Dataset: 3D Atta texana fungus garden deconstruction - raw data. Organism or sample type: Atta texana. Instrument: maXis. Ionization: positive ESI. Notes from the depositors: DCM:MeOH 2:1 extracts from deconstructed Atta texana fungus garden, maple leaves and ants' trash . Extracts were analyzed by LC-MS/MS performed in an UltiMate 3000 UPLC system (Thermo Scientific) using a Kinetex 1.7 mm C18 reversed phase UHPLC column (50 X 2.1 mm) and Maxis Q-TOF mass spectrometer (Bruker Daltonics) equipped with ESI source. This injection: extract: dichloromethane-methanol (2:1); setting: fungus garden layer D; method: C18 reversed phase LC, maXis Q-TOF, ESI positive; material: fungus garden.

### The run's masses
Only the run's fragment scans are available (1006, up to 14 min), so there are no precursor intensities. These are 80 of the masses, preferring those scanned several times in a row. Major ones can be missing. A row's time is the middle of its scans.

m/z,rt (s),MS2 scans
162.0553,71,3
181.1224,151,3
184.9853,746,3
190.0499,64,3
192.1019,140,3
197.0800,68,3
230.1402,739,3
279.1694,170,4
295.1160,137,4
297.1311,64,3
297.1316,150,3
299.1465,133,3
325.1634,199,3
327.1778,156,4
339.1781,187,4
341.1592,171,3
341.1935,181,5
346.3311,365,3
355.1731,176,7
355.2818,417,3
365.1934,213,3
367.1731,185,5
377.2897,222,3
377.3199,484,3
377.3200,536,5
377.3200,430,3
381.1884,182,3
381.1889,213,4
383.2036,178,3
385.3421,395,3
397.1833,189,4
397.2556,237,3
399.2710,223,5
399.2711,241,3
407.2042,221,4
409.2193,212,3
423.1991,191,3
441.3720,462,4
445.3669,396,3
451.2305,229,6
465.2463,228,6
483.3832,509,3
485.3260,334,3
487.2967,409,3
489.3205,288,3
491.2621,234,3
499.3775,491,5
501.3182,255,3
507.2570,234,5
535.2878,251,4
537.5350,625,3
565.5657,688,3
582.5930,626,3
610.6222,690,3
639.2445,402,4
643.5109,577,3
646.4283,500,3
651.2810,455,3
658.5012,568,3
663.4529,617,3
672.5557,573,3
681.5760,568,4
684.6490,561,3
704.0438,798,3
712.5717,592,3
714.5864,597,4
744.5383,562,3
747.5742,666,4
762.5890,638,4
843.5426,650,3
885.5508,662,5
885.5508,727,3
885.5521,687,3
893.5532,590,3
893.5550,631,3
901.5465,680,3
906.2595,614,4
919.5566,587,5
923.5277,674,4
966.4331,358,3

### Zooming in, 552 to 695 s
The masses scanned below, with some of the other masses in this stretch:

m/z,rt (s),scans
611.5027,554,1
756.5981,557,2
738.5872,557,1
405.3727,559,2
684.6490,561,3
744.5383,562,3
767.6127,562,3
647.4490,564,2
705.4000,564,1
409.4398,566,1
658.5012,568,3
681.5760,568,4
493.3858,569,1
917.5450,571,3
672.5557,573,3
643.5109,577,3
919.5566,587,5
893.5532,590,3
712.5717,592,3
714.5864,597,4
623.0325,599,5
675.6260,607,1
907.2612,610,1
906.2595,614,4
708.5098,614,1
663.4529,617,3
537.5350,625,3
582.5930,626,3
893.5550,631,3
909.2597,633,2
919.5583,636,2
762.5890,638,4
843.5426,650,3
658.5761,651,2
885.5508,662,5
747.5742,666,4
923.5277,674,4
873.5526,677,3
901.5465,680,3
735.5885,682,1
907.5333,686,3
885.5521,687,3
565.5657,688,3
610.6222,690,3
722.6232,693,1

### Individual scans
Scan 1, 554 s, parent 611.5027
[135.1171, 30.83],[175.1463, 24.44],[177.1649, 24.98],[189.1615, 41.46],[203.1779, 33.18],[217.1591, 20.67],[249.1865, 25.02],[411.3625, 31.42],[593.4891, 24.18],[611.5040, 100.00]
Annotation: Ion formula C40H67O4+; adduct and structure open. This scan alone may not settle the call.

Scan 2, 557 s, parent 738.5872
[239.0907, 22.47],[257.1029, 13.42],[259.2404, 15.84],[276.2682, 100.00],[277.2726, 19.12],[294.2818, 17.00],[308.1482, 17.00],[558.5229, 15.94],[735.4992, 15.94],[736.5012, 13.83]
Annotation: C43H80NO8+; most likely C43H79NO8 as [M+H]+. No structure assigned. Estimated probability 0.90. Class: Sphingolipids.
Peak formulas, by exact mass:
- m/z 239.0907 C12H15O5+
- m/z 257.1029 C12H17O6+
- m/z 259.2404 C19H31+
- m/z 276.2682 C19H34N+
- m/z 308.1482 C16H22NO5+
- m/z 558.5229 C37H68NO2+

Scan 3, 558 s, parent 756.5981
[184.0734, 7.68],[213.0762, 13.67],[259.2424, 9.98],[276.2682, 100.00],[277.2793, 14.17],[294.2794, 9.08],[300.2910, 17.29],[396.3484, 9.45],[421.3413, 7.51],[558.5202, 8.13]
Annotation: Likely the lipid HexCer 37:2;O3 (C43H81NO9, [M+H]+). Estimated probability 0.75.
Peak formulas, by exact mass:
- m/z 213.0762 C10H13O5+
- m/z 259.2424 C19H31+
- m/z 276.2682 C19H34N+
- m/z 294.2794 C19H36NO+
- m/z 396.3484 C24H46NO3+

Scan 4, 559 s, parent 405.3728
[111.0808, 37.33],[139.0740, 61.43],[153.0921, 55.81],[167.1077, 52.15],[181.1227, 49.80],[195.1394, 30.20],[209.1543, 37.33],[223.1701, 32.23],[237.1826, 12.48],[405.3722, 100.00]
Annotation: Best ion formula, uncertain: C27H49O2+. This scan alone may not settle the call.

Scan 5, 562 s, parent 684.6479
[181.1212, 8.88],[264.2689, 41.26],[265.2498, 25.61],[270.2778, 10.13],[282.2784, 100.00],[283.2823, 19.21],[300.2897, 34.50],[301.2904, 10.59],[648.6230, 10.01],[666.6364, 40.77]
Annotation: A weak lead: Cer 42:0;O4, C42H85NO5, [M+H]+. Estimated probability 0.51.
Peak formulas, by exact mass:
- m/z 181.1212 C11H17O2+
- m/z 264.2689 C18H34N+
- m/z 270.2778 C17H36NO+
- m/z 282.2784 C18H36NO+
- m/z 300.2897 C18H38NO2+
- m/z 666.6364 C42H84NO4+ (loss of H2O)

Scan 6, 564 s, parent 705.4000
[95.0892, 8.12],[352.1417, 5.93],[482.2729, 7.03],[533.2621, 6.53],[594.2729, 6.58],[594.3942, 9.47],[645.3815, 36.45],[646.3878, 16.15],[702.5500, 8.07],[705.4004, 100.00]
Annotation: Best ion formula, uncertain: C43H53N4O5+. Estimated probability 0.59.
Peak formulas, by exact mass:
- m/z 352.1417 C20H20N2O4+•
- m/z 482.2729 C35H34N2+•
- m/z 594.3942 C40H52NO3+
- m/z 645.3815 C41H49N4O3+ (loss of C2H4O2)
- m/z 705.4004 C43H53N4O5+ precursor

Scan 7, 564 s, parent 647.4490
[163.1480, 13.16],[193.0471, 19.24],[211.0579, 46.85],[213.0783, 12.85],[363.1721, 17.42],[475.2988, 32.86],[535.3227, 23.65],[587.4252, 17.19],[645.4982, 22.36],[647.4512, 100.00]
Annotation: Ion formula C36H64NaO8+; adduct and structure open. This scan alone may not settle the call.

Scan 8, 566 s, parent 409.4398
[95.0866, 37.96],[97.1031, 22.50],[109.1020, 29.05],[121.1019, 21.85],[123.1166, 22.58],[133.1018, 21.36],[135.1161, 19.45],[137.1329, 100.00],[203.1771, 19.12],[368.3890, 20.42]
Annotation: Low-mass fragments fit 137.1329 C10H17+, 135.1161 C10H15+, 133.1018 C10H13+, 123.1166 C9H15+, 121.1019 C9H13+. No formula scored well. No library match.

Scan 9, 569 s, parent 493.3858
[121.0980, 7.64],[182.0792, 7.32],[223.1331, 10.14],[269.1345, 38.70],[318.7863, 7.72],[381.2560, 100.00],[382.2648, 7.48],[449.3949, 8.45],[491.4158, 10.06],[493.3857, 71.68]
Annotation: Best ion formula, uncertain: C28H54NaO5+. This scan alone may not settle the call.

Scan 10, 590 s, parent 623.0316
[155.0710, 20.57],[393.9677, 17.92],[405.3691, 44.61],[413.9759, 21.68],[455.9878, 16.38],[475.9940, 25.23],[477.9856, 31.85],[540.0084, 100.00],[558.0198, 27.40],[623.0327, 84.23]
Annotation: Low-mass fragments fit 155.0710 C8H11O3+. No formula scored well. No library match.

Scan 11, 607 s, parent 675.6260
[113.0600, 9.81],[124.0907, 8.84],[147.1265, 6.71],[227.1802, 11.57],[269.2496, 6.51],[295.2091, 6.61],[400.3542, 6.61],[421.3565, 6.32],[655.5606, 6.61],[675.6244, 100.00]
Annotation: Best ion formula, uncertain: C42H84NaO4+. This ion alone may not settle the call.

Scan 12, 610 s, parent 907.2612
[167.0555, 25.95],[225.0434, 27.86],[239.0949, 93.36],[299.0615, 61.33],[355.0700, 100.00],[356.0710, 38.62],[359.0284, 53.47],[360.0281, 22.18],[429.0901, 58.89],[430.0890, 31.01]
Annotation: Likely siloxane background ion. Estimated probability 0.95.

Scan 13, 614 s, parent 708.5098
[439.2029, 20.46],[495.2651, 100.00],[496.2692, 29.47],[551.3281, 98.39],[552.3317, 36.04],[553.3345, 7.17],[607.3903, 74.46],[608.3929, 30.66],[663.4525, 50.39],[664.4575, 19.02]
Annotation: Losses from the precursor: C2H7N to 663.4525. Tentative formulas, best first: C46H66N3O3+ 0.08. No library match.

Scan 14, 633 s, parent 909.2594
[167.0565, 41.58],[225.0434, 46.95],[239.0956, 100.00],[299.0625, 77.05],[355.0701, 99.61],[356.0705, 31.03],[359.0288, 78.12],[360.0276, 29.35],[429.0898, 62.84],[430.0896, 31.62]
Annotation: Likely siloxane background ion. Estimated probability 0.95.

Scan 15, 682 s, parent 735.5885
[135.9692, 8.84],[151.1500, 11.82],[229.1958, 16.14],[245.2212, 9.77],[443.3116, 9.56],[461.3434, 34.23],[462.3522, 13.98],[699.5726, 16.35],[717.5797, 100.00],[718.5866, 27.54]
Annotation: Best ion formula, uncertain: C46H80NaO5+. This scan alone may not settle the call. Estimated probability 0.80.
Peak formulas, by exact mass:
- m/z 229.1958 C17H25+
- m/z 443.3116 C26H44NaO4+
- m/z 717.5797 C46H78NaO4+ (loss of H2O)
- m/z 718.5866 C46H79NaO4+•

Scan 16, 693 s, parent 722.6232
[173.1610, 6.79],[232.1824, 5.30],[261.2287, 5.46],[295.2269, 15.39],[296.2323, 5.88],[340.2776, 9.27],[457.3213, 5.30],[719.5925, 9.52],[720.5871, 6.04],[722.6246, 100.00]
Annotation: Best ion formula, uncertain: C42H85NNaO6+. This ion alone may not settle the call.

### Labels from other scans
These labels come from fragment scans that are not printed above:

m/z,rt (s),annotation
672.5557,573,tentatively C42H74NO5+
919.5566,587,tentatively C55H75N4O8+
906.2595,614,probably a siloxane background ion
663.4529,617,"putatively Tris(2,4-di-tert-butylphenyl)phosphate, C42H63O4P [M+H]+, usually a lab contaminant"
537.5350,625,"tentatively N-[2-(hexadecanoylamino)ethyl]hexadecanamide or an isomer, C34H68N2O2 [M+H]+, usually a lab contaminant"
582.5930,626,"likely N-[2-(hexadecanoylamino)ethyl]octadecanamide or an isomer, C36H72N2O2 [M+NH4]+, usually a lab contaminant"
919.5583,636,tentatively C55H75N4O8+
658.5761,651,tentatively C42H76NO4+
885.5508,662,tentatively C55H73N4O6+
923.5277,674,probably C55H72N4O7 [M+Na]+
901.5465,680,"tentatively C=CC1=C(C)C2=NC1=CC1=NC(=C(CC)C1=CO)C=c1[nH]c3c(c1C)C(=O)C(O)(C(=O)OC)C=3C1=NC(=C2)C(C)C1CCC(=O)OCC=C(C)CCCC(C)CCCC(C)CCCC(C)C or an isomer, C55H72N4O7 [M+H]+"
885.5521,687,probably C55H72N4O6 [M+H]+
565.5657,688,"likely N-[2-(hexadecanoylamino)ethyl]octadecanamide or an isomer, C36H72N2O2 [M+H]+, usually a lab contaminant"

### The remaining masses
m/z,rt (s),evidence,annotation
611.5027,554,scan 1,probably C40H67O4+
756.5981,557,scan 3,"likely HexCer 37:2;O3, C43H81NO9 [M+H]+"
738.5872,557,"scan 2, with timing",probably [M+H-H2O]+ of the molecule that gives 756.5981 (likely HexCer 37:2;O3)
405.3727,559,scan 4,tentatively C27H49O2+
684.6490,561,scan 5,"tentatively Cer 42:0;O4, C42H85NO5 [M+H]+"
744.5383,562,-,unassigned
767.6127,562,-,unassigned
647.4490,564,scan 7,probably C36H64NaO8+
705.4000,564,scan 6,tentatively C43H53N4O5+
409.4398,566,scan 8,unassigned
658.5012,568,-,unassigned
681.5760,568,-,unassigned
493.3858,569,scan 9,tentatively C28H54NaO5+
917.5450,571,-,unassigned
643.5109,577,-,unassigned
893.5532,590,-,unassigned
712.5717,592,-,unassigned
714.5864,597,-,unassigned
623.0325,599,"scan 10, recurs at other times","unassigned (perhaps background, or a peak's tail)"
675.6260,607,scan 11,tentatively C42H84NaO4+
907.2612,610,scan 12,probably a siloxane background ion
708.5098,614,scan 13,unassigned
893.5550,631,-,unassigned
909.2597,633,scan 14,probably a siloxane background ion
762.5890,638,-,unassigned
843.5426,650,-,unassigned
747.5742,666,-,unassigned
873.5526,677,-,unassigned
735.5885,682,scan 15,tentatively C46H80NaO5+
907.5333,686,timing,probably [M+Na]+ of the molecule that gives 885.5521 (C55H72N4O6)
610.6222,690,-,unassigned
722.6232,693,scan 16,tentatively C42H85NNaO6+

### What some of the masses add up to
- At 557 s, 2 masses probably come from one molecule, likely HexCer 37:2;O3 (C43H81NO9): 756.5981 [M+H]+ and 738.5872 [M+H-H2O]+.
- At 687 s, 2 masses probably come from one molecule, C55H72N4O6: 885.5521 [M+H]+ and 907.5333 [M+Na]+.